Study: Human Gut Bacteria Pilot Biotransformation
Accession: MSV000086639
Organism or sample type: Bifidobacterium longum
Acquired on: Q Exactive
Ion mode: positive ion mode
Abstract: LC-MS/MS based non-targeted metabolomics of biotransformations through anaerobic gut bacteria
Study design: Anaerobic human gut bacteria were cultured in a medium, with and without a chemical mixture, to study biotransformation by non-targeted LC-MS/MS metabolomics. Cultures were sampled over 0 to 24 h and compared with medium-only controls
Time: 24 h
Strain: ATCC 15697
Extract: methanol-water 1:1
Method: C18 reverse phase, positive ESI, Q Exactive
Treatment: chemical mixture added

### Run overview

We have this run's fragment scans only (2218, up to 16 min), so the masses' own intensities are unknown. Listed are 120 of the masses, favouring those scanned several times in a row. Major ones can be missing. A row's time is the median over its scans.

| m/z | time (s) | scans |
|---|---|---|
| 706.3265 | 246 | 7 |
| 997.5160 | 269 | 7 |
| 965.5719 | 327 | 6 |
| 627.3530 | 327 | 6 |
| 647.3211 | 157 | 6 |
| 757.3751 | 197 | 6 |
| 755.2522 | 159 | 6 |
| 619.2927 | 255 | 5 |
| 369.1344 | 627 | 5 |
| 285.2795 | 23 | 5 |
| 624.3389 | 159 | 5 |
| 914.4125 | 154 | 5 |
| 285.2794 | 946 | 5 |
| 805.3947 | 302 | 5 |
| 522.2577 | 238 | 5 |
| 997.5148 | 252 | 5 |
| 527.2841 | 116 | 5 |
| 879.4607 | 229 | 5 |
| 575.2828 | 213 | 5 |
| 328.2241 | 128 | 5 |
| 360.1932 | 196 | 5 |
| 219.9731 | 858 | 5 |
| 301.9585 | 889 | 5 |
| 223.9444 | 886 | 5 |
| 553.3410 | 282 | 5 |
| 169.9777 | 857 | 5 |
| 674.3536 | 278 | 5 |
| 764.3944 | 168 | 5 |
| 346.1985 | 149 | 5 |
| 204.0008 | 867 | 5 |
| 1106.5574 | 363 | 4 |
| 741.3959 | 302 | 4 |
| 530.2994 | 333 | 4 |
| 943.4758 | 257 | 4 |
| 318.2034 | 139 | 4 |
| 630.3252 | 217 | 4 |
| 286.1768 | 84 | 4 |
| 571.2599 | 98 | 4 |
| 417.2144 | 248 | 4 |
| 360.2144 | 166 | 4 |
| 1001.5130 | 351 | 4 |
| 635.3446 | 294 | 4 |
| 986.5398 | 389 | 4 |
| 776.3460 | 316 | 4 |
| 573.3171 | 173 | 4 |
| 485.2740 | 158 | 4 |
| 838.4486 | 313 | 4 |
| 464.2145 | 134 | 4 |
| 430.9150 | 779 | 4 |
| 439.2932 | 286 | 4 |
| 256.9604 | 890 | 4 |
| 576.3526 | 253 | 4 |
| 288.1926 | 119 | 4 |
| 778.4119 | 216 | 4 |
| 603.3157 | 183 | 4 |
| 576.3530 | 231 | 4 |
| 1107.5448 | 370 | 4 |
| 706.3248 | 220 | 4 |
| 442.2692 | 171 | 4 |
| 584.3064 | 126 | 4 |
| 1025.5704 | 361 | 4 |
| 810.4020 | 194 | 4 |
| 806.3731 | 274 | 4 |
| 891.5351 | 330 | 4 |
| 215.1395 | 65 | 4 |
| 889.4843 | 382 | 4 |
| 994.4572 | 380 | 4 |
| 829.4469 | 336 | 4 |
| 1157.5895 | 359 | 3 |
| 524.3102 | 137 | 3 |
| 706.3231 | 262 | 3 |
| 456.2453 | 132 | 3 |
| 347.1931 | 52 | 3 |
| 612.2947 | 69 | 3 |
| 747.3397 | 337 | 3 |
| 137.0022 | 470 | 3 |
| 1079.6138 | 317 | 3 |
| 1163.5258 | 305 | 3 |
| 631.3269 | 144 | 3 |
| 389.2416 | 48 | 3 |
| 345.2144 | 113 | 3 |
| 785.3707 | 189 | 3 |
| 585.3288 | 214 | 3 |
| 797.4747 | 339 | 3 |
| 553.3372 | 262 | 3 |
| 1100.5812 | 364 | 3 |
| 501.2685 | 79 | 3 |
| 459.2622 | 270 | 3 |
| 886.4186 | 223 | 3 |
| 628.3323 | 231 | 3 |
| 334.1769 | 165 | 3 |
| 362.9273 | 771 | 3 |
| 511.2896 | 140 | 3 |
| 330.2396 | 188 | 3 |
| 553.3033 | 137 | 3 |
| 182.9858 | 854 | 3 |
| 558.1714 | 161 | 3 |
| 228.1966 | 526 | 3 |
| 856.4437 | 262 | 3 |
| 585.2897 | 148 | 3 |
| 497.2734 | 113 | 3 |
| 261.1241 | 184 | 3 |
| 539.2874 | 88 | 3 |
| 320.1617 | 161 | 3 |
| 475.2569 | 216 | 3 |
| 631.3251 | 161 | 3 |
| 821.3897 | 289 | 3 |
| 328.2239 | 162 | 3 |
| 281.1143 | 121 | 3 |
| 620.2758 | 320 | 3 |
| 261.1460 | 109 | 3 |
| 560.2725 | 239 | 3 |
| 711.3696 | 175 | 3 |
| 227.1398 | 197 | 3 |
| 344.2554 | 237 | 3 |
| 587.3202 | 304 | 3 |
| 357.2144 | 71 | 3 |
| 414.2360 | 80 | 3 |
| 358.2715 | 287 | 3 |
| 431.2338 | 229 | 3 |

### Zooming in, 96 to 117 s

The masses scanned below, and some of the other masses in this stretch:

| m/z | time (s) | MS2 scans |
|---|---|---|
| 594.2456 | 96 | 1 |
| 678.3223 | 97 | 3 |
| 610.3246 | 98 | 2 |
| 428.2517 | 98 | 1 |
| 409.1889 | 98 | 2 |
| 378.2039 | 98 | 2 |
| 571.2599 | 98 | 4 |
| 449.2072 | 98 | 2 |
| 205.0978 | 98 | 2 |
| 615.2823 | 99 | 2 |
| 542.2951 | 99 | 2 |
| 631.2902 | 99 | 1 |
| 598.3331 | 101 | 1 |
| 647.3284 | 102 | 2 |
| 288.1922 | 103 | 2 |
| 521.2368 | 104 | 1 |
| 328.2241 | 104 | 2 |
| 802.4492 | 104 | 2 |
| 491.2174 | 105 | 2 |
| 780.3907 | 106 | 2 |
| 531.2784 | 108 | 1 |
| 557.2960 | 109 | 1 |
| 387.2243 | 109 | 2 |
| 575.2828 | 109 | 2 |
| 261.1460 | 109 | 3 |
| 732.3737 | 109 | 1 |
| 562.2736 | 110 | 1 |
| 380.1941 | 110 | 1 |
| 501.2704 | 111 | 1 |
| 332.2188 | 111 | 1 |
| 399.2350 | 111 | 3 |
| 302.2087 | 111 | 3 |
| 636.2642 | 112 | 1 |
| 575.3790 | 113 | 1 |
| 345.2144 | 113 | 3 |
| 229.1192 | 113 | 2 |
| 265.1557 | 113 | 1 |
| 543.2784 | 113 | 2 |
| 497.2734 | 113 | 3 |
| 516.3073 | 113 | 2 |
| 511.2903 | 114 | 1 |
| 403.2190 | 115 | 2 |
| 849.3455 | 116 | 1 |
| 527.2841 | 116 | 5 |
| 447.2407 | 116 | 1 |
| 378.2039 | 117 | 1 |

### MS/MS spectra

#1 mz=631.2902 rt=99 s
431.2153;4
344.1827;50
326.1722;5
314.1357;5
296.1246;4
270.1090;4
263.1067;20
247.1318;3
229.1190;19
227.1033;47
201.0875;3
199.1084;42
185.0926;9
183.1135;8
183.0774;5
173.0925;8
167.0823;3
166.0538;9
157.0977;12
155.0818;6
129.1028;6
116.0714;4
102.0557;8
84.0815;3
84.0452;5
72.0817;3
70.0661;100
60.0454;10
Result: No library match. Formula: undetermined. Low-mass fragments fit 173.0925 C7H13N2O3+, 157.0977 C7H13N2O2+, 155.0818 C7H11N2O2+, 129.1028 C6H13N2O+, 102.0557 C4H8NO2+.

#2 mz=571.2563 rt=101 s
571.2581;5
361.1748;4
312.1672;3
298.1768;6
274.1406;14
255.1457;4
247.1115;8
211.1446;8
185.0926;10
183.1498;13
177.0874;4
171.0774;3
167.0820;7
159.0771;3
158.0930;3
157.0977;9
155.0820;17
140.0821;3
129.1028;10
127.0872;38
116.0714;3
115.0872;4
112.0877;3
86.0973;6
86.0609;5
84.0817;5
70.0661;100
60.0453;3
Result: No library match. Formula: undetermined. Low-mass fragments fit 167.0820 C8H11N2O2+, 157.0977 C7H13N2O2+, 155.0820 C7H11N2O2+, 129.1028 C6H13N2O+, 127.0872 C6H11N2O+, 86.0973 C5H12N+, 86.0609 C4H8NO+, 84.0817 C5H10N+.

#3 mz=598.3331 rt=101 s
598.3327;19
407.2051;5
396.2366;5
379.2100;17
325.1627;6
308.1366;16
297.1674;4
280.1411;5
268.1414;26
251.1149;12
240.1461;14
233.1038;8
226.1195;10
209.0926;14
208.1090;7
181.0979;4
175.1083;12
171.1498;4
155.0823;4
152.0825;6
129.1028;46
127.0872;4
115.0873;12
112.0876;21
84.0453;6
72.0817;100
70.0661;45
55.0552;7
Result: C25H44N9O8+; most likely C25H43N9O8 as [M+H]+. No structure assigned. (p = 0.86).
Ranked candidates for C25H43N9O8 [M+H]+:
  CC(C)C(NC(=O)CNC(=O)C(CCCNC(=N)N)NC(=O)C1CCC(=O)N1)C(=O)NC(C(=O)NCC(=O)O)C(C)C (in silico) 12%
  not listed 88%
Peaks:
  m/z 55.0552 C4H7+
  m/z 70.0661 C4H8N+
  m/z 72.0817 C4H10N+
  m/z 84.0453 C4H6NO+
  m/z 112.0876 C5H10N3+
  m/z 115.0873 C5H11N2O+
  m/z 127.0872 C6H11N2O+
  m/z 129.1028 C6H13N2O+
  m/z 152.0825 C7H10N3O+
  m/z 155.0823 C7H11N2O2+
  m/z 171.1498 C9H19N2O+
  m/z 175.1083 C7H15N2O3+
  m/z 181.0979 C9H13N2O2+
  m/z 208.1090 C10H14N3O2+
  m/z 209.0926 C10H13N2O3+
  m/z 226.1195 C10H16N3O3+
  m/z 251.1149 C11H15N4O3+
  m/z 268.1414 C11H18N5O3+
  m/z 308.1366 C13H18N5O4+
  m/z 407.2051 C18H27N6O5+
  m/z 598.3327 precursor

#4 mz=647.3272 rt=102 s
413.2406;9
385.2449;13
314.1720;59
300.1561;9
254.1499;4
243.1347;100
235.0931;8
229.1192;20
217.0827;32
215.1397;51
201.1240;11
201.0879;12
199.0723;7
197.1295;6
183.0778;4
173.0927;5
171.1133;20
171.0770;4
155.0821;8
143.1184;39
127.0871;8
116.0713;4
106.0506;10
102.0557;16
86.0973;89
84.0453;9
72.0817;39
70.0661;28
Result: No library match. Tentative formulas, best first: C27H47N6O12+, score 0.25. Low-mass fragments fit 173.0927 C7H13N2O3+, 171.1133 C8H15N2O2+, 155.0821 C7H11N2O2+, 143.1184 C7H15N2O+, 127.0871 C6H11N2O+, 106.0506 C3H8NO3+, 102.0557 C4H8NO2+, 86.0973 C5H12N+, 84.0453 C4H6NO+, 72.0817 C4H10N+. Often a marker: 86.0973 (leucine or isoleucine immonium); isomers are possible.

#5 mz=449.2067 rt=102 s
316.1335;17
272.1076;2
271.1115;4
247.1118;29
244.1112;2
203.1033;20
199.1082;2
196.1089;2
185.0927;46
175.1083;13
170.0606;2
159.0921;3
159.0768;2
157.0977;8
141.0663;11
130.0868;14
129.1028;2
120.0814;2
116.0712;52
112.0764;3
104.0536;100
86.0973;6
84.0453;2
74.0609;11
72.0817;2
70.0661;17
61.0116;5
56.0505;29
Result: [M+H]+ of C18H32N4O7S; a weak lead is CSCCC(NC(=O)C(NC(=O)C(N)C(C)O)C(C)O)C(=O)N1CCCC1C(=O)O or something close to it. (p = 0.56). Likely class: Carboxylic acids and derivatives.
Peaks:
  m/z 56.0505 C3H6N+
  m/z 61.0116 C2H5S+
  m/z 70.0661 C4H8N+
  m/z 74.0609 C3H8NO+
  m/z 86.0973 C5H12N+
  m/z 104.0536 C4H10NS+
  m/z 116.0712 C5H10NO2+
  m/z 130.0868 C6H12NO2+
  m/z 141.0663 C6H9N2O2+
  m/z 157.0977 C7H13N2O2+
  m/z 175.1083 C7H15N2O3+
  m/z 185.0927 C8H13N2O3+
  m/z 203.1033 C8H15N2O4+
  m/z 247.1118 C10H19N2O3S+
  m/z 316.1335 C13H22N3O4S+

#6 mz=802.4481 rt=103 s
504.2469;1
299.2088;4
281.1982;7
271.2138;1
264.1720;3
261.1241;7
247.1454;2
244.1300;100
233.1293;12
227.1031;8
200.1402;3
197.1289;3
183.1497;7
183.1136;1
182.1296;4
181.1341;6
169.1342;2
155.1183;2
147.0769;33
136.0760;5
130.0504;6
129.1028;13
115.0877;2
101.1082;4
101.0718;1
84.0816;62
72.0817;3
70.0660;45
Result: Likely CC(NC(=O)C(N)CCCCN)C(=O)NC(C(=O)N1CCCC1C(=O)NC(Cc1ccc(O)cc1)C(=O)N1CCCC1C(=O)NC(CCC(N)=O)C(=O)O)C(C)C or a close isomer (C38H59N9O10, [M+H]+). (p = 0.71). Likely class: Carboxylic acids and derivatives.
Peaks:
  m/z 70.0660 C4H8N+
  m/z 84.0816 C5H10N+
  m/z 129.1028 C6H13N2O+
  m/z 130.0504 C5H8NO3+
  m/z 136.0760 C8H10NO+
  m/z 147.0769 C5H11N2O3+
  m/z 181.1341 C10H17N2O+
  m/z 183.1497 C10H19N2O+
  m/z 227.1031 C10H15N2O4+
  m/z 233.1293 C13H17N2O2+
  m/z 244.1300 C10H18N3O4+
  m/z 261.1241 C14H17N2O3+
  m/z 281.1982 C14H25N4O2+
  m/z 299.2088 C14H27N4O3+

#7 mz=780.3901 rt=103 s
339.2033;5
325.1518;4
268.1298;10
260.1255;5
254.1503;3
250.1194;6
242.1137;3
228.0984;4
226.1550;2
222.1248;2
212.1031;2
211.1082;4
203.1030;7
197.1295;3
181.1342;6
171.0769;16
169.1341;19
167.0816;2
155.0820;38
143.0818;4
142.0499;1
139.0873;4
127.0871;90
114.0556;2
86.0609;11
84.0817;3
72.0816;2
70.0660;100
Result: Tentative composition C34H54N9O12+. (p = 0.89). Likely class: Polypeptides.
Peaks:
  m/z 70.0660 C4H8N+
  m/z 86.0609 C4H8NO+
  m/z 127.0871 C6H11N2O+
  m/z 143.0818 C6H11N2O2+
  m/z 155.0820 C7H11N2O2+
  m/z 169.1341 C9H17N2O+
  m/z 171.0769 C7H11N2O3+
  m/z 181.1342 C10H17N2O+
  m/z 203.1030 C8H15N2O4+
  m/z 228.0984 C9H14N3O4+
  m/z 250.1194 C12H16N3O3+
  m/z 268.1298 C12H18N3O4+

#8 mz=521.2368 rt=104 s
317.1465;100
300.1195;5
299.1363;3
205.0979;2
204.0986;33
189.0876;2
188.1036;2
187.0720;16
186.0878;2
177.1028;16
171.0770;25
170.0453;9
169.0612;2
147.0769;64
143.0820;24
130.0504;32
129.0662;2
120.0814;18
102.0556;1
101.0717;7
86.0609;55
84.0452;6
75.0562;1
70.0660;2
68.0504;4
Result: C23H33N6O8+; most likely C23H32N6O8 as [M+H]+. No structure assigned. (p = 0.86).
Ranked candidates for C23H32N6O8 [M+H]+:
  NCC(=O)NC(Cc1ccccc1)C(=O)N1CC(O)CC1C(=O)NCC(=O)NC(CCC(N)=O)C(=O)O (in silico) 21%
  not listed 79%
Peaks:
  m/z 68.0504 C4H6N+
  m/z 84.0452 C4H6NO+
  m/z 86.0609 C4H8NO+
  m/z 101.0717 C4H9N2O+
  m/z 120.0814 C8H10N+
  m/z 130.0504 C5H8NO3+
  m/z 143.0820 C6H11N2O2+
  m/z 147.0769 C5H11N2O3+
  m/z 170.0453 C7H8NO4+
  m/z 171.0770 C7H11N2O3+
  m/z 177.1028 C10H13N2O+
  m/z 187.0720 C7H11N2O4+
  m/z 204.0986 C7H14N3O4+
  m/z 300.1195 C12H18N3O6+
  m/z 317.1465 C12H21N4O6+

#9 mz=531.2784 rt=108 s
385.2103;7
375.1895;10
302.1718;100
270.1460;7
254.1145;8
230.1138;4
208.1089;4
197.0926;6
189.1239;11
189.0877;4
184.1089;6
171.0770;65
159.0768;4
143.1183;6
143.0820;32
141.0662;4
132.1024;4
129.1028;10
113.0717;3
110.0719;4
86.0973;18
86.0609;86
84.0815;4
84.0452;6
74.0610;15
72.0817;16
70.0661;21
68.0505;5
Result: C22H39N6O9+; most likely C22H38N6O9 as [M+H]+. No structure assigned. (p = 0.84). Likely class: Carboxylic acids and derivatives. A better scan would help confirm this.
Peaks:
  m/z 68.0505 C4H6N+
  m/z 70.0661 C4H8N+
  m/z 72.0817 C4H10N+
  m/z 74.0610 C3H8NO+
  m/z 84.0452 C4H6NO+
  m/z 86.0609 C4H8NO+
  m/z 86.0973 C5H12N+
  m/z 129.1028 C6H13N2O+
  m/z 132.1024 C6H14NO2+
  m/z 141.0662 C6H9N2O2+
  m/z 143.0820 C6H11N2O2+
  m/z 143.1183 C7H15N2O+
  m/z 159.0768 C6H11N2O3+
  m/z 171.0770 C7H11N2O3+
  m/z 184.1089 C8H14N3O2+
  m/z 189.0877 C7H13N2O4+
  m/z 189.1239 C8H17N2O3+
  m/z 197.0926 C9H13N2O3+
  m/z 208.1089 C10H14N3O2+
  m/z 230.1138 C9H16N3O4+
  m/z 254.1145 C11H16N3O4+
  m/z 270.1460 C12H20N3O4+
  m/z 302.1718 C13H24N3O5+
  m/z 375.1895 C15H27N4O7+
  m/z 385.2103 C17H29N4O6+

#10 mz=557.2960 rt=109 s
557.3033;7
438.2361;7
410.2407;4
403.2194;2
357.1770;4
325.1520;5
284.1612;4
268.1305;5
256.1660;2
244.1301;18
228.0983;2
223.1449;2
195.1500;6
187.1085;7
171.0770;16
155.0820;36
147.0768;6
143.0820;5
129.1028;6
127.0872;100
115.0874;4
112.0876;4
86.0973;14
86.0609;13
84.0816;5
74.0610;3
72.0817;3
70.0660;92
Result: Tentative composition C24H41N6O9+. (p = 0.68).
Peaks:
  m/z 70.0660 C4H8N+
  m/z 84.0816 C5H10N+
  m/z 86.0609 C4H8NO+
  m/z 86.0973 C5H12N+
  m/z 112.0876 C5H10N3+
  m/z 115.0874 C5H11N2O+
  m/z 127.0872 C6H11N2O+
  m/z 129.1028 C6H13N2O+
  m/z 143.0820 C6H11N2O2+
  m/z 147.0768 C5H11N2O3+
  m/z 155.0820 C7H11N2O2+
  m/z 171.0770 C7H11N2O3+
  m/z 187.1085 C8H15N2O3+
  m/z 195.1500 C11H19N2O+
  m/z 244.1301 C10H18N3O4+
  m/z 268.1305 C12H18N3O4+
  m/z 325.1520 C14H21N4O5+
  m/z 438.2361 C20H32N5O6+

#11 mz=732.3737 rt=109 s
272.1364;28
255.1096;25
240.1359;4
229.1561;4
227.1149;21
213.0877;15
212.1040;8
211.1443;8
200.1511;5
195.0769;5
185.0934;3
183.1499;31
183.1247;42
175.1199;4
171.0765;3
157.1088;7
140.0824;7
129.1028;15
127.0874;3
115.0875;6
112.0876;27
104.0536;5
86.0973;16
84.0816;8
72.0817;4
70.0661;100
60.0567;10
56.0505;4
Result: Tentative composition C30H54N9O10S+. (p = 0.59).
Peaks:
  m/z 70.0661 C4H8N+
  m/z 72.0817 C4H10N+
  m/z 84.0816 C5H10N+
  m/z 86.0973 C5H12N+
  m/z 104.0536 C4H10NS+
  m/z 112.0876 C5H10N3+
  m/z 115.0875 C5H11N2O+
  m/z 129.1028 C6H13N2O+
  m/z 140.0824 C6H10N3O+
  m/z 157.1088 C6H13N4O+
  m/z 175.1199 C6H15N4O2+
  m/z 183.1247 C8H15N4O+
  m/z 183.1499 C10H19N2O+
  m/z 200.1511 C8H18N5O+
  m/z 211.1443 C11H19N2O2+
  m/z 227.1149 C9H15N4O3+
  m/z 255.1096 C10H15N4O4+
  m/z 272.1364 C10H18N5O4+

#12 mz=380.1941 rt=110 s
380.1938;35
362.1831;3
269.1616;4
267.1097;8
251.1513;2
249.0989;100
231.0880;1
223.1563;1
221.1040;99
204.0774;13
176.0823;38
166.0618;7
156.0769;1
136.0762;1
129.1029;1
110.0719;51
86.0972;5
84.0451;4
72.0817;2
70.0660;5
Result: C17H26N5O5+; most likely C17H25N5O5 as [M+H]+. No structure assigned. (p = 0.72).
Peaks:
  m/z 70.0660 C4H8N+
  m/z 86.0972 C5H12N+
  m/z 110.0719 C5H8N3+
  m/z 166.0618 C7H8N3O2+
  m/z 176.0823 C9H10N3O+
  m/z 204.0774 C10H10N3O2+
  m/z 221.1040 C10H13N4O2+
  m/z 249.0989 C11H13N4O3+
  m/z 267.1097 C11H15N4O4+
  m/z 380.1938 precursor

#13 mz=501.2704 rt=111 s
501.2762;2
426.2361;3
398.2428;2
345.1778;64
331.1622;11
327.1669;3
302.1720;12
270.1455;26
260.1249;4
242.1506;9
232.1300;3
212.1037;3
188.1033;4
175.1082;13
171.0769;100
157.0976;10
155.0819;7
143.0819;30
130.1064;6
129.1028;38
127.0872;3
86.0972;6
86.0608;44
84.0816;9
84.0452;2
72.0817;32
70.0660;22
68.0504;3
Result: Tentative composition C21H37N6O8+. (p = 0.69).
Peaks:
  m/z 70.0660 C4H8N+
  m/z 72.0817 C4H10N+
  m/z 84.0816 C5H10N+
  m/z 86.0608 C4H8NO+
  m/z 86.0972 C5H12N+
  m/z 129.1028 C6H13N2O+
  m/z 143.0819 C6H11N2O2+
  m/z 155.0819 C7H11N2O2+
  m/z 157.0976 C7H13N2O2+
  m/z 171.0769 C7H11N2O3+
  m/z 175.1082 C7H15N2O3+
  m/z 242.1506 C11H20N3O3+
  m/z 270.1455 C12H20N3O4+
  m/z 302.1720 C13H24N3O5+
  m/z 331.1622 C13H23N4O6+
  m/z 345.1778 C14H25N4O6+

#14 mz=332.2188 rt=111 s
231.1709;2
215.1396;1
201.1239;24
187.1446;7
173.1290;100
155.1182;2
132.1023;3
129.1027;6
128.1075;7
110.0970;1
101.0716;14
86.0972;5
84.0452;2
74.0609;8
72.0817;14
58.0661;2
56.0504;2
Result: C15H30N3O5+; most likely C15H29N3O5 as [M+H]+. No structure assigned. (p = 0.98).
Ranked candidates for C15H29N3O5 [M+H]+:
  Thr-Val-Leu, CC(C)CC(NC(=O)C(NC(=O)C(N)C(C)O)C(C)C)C(=O)O 20%
  Thr-Val-Ile, CCC(C)C(NC(=O)C(NC(=O)C(N)C(C)O)C(C)C)C(=O)O 14%
  not listed 66%
Peaks:
  m/z 72.0817 C4H10N+
  m/z 74.0609 C3H8NO+
  m/z 86.0972 C5H12N+
  m/z 101.0716 C4H9N2O+
  m/z 128.1075 C7H14NO+
  m/z 129.1027 C6H13N2O+
  m/z 173.1290 C8H17N2O2+
  m/z 187.1446 C9H19N2O2+
  m/z 201.1239 C9H17N2O3+

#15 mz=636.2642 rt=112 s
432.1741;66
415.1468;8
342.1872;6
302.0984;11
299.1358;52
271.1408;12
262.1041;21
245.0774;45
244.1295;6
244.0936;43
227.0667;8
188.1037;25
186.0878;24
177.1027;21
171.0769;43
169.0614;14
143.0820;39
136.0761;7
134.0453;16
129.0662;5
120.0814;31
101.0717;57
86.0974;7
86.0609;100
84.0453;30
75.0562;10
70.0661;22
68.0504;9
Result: C27H38N7O11+; most likely C27H37N7O11 as [M+H]+. No structure assigned. (p = 0.80).
Ranked candidates for C27H37N7O11 [M+H]+:
  NCC(=O)NC(Cc1ccccc1)C(=O)N1CC(O)CC1C(=O)NCC(=O)NC(CCC(N)=O)C(=O)NC(CC(=O)O)C(=O)O (in silico) 15%
  not listed 85%
Peaks:
  m/z 68.0504 C4H6N+
  m/z 70.0661 C4H8N+
  m/z 75.0562 C2H7N2O+
  m/z 84.0453 C4H6NO+
  m/z 86.0609 C4H8NO+
  m/z 86.0974 C5H12N+
  m/z 101.0717 C4H9N2O+
  m/z 120.0814 C8H10N+
  m/z 129.0662 C5H9N2O2+
  m/z 134.0453 C4H8NO4+
  m/z 136.0761 C8H10NO+
  m/z 143.0820 C6H11N2O2+
  m/z 169.0614 C7H9N2O3+
  m/z 171.0769 C7H11N2O3+
  m/z 177.1027 C10H13N2O+
  m/z 186.0878 C7H12N3O3+
  m/z 188.1037 C7H14N3O3+
  m/z 227.0667 C9H11N2O5+
  m/z 244.0936 C9H14N3O5+
  m/z 244.1295 C10H18N3O4+
  m/z 245.0774 C9H13N2O6+
  m/z 262.1041 C9H16N3O6+
  m/z 415.1468 C16H23N4O9+
  m/z 432.1741 C16H26N5O9+

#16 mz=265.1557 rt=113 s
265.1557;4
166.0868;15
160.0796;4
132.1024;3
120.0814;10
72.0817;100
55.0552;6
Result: Likely Valylphenylalanine, CC(C)C(N)C(=O)NC(Cc1ccccc1)C(=O)O or a close isomer (C14H20N2O3, [M+H]+). (p = 0.77). Likely class: Carboxylic acids and derivatives.
Peaks:
  m/z 55.0552 C4H7+
  m/z 72.0817 C4H10N+
  m/z 120.0814 C8H10N+
  m/z 166.0868 C9H12NO2+
  m/z 265.1557 precursor

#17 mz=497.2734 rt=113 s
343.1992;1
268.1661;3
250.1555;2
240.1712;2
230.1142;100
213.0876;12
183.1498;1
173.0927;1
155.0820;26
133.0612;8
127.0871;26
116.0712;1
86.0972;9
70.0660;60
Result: [M+H]+ of C22H36N6O7; a weak lead is CCC(C)C(NC(=O)C1CCCN1C(=O)CN)C(=O)N1CCCC1C(=O)NC(CC(N)=O)C(=O)O or something close to it. (p = 0.52). Likely class: Polypeptides.
Ranked candidates for C22H36N6O7 [M+H]+:
  CCC(C)C(NC(=O)C1CCCN1C(=O)CN)C(=O)N1CCCC1C(=O)NC(CC(N)=O)C(=O)O 20%
  CC(C)CC(NC(=O)C1CCCN1C(=O)CN)C(=O)N1CCCC1C(=O)NC(CC(N)=O)C(=O)O (in silico) 6%
  not listed 74%
Peaks:
  m/z 70.0660 C4H8N+
  m/z 86.0972 C5H12N+
  m/z 127.0871 C6H11N2O+
  m/z 133.0612 C4H9N2O3+
  m/z 155.0820 C7H11N2O2+
  m/z 213.0876 C9H13N2O4+
  m/z 230.1142 C9H16N3O4+

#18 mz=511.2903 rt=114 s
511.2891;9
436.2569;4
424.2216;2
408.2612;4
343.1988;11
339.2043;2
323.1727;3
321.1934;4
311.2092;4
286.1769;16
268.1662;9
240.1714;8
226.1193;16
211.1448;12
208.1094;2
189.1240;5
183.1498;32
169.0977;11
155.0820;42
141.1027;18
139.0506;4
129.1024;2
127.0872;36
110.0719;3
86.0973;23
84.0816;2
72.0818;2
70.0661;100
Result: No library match. Formula: undetermined. Low-mass fragments fit 169.0977 C8H13N2O2+, 155.0820 C7H11N2O2+, 141.1027 C7H13N2O+, 127.0872 C6H11N2O+, 86.0973 C5H12N+. Often a marker: 86.0973 (leucine or isoleucine immonium); isomers are possible.

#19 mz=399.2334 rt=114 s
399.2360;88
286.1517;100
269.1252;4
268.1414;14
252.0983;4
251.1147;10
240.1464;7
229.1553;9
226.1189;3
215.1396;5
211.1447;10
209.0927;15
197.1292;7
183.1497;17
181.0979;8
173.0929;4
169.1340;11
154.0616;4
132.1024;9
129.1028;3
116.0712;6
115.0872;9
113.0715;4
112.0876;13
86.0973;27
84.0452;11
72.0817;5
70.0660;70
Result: Reads as magnesium adduct ion (MgC18H35N2O6+). (p = 0.51)

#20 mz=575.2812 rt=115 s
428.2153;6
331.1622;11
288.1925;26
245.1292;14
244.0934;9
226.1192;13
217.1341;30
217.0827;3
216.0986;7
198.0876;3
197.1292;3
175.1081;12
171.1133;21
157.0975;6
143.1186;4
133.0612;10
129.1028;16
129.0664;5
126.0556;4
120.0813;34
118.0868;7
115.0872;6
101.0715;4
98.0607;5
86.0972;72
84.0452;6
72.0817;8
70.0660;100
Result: [M+H]+ of C27H38N6O8; a weak lead is NC(=O)CCC(NC(=O)C1CCCN1C(=O)C1CCCN1C(=O)C(N)Cc1ccccc1)C(=O)NC(CO)C(=O)O or something close to it. (p = 0.61).
Peaks:
  m/z 70.0660 C4H8N+
  m/z 72.0817 C4H10N+
  m/z 84.0452 C4H6NO+
  m/z 86.0972 C5H12N+
  m/z 98.0607 C5H8NO+
  m/z 101.0715 C4H9N2O+
  m/z 115.0872 C5H11N2O+
  m/z 118.0868 C5H12NO2+
  m/z 120.0813 C8H10N+
  m/z 126.0556 C6H8NO2+
  m/z 129.0664 C5H9N2O2+
  m/z 129.1028 C6H13N2O+
  m/z 133.0612 C4H9N2O3+
  m/z 143.1186 C7H15N2O+
  m/z 157.0975 C7H13N2O2+
  m/z 171.1133 C8H15N2O2+
  m/z 175.1081 C7H15N2O3+
  m/z 216.0986 C8H14N3O4+
  m/z 217.1341 C13H17N2O+
  m/z 226.1192 C10H16N3O3+
  m/z 244.0934 C9H14N3O5+
  m/z 245.1292 C14H17N2O2+
  m/z 288.1925 C13H26N3O4+
  m/z 331.1622 C13H23N4O6+
  m/z 428.2153 C18H30N5O7+

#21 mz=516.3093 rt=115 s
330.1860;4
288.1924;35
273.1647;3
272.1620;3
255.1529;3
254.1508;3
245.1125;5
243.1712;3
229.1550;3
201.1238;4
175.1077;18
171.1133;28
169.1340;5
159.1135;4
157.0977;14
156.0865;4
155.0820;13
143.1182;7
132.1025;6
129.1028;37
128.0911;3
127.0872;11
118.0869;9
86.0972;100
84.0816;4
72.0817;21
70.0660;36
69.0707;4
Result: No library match. Formula: undetermined. Low-mass fragments fit 171.1133 C8H15N2O2+, 157.0977 C7H13N2O2+, 155.0820 C7H11N2O2+, 143.1182 C7H15N2O+, 132.1025 C6H14NO2+, 129.1028 C6H13N2O+, 127.0872 C6H11N2O+, 118.0869 C5H12NO2+, 86.0972 C5H12N+, 72.0817 C4H10N+, 70.0660 C4H8N+. Often a marker: 86.0972 (leucine or isoleucine immonium), 70.0660 (proline immonium); isomers are possible.

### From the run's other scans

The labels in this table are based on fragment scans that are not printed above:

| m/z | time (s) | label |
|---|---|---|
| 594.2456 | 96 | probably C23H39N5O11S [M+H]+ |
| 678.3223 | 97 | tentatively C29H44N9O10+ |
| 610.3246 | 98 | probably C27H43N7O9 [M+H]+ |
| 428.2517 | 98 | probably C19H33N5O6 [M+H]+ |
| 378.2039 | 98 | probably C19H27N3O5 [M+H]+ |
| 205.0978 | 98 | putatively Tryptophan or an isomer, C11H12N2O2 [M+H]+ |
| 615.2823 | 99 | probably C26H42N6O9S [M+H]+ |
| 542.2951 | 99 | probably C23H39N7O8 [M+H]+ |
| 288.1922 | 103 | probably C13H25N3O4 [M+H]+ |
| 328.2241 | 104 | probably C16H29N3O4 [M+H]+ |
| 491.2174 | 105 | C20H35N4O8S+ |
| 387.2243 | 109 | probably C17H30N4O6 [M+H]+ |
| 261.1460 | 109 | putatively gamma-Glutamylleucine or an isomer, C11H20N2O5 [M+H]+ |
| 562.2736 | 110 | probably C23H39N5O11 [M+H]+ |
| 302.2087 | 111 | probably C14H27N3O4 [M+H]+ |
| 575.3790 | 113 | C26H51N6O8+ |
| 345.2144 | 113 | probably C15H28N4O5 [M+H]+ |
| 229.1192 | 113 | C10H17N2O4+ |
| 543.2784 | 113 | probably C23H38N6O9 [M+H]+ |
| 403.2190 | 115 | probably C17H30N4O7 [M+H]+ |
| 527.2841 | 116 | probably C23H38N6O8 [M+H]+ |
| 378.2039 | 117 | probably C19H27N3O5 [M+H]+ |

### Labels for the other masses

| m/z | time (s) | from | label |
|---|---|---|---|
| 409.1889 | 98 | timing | probably [2M+H]+ of the molecule that gives 205.0978 (putatively Tryptophan or an isomer) |
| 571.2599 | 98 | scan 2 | unassigned |
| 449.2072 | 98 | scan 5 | tentatively CSCCC(NC(=O)C(NC(=O)C(N)C(C)O)C(C)O)C(=O)N1CCCC1C(=O)O or an isomer, C18H32N4O7S [M+H]+ |
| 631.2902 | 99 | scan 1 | unassigned |
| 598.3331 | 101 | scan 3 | probably C25H43N9O8 [M+H]+ |
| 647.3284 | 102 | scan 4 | unassigned |
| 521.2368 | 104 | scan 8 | probably C23H32N6O8 [M+H]+ |
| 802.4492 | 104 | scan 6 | likely CC(NC(=O)C(N)CCCCN)C(=O)NC(C(=O)N1CCCC1C(=O)NC(Cc1ccc(O)cc1)C(=O)N1CCCC1C(=O)NC(CCC(N)=O)C(=O)O)C(C)C or an isomer, C38H59N9O10 [M+H]+ |
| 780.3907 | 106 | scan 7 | tentatively C34H54N9O12+ |
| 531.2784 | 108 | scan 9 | probably C22H38N6O9 [M+H]+ |
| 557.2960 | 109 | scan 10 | tentatively C24H41N6O9+ |
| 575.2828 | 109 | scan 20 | tentatively NC(=O)CCC(NC(=O)C1CCCN1C(=O)C1CCCN1C(=O)C(N)Cc1ccccc1)C(=O)NC(CO)C(=O)O or an isomer, C27H38N6O8 [M+H]+ |
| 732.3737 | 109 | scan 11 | tentatively C30H54N9O10S+ |
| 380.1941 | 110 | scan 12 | probably C17H25N5O5 [M+H]+ |
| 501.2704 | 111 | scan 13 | tentatively C21H37N6O8+ |
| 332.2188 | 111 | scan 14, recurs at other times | probably C15H29N3O5 [M+H]+ (perhaps background, or a peak's tail) |
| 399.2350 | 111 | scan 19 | probably a magnesium adduct ion |
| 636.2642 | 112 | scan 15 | probably C27H37N7O11 [M+H]+ |
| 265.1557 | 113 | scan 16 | likely Valylphenylalanine or an isomer, C14H20N2O3 [M+H]+ |
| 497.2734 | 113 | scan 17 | tentatively CCC(C)C(NC(=O)C1CCCN1C(=O)CN)C(=O)N1CCCC1C(=O)NC(CC(N)=O)C(=O)O or an isomer, C22H36N6O7 [M+H]+ |
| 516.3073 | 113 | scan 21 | unassigned |
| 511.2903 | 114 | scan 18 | unassigned |
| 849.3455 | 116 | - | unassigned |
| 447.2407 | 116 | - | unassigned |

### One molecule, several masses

- At 98 s, 2 masses probably come from one molecule, putatively Tryptophan or an isomer (C11H12N2O2): 205.0978 [M+H]+ and 409.1889 [2M+H]+.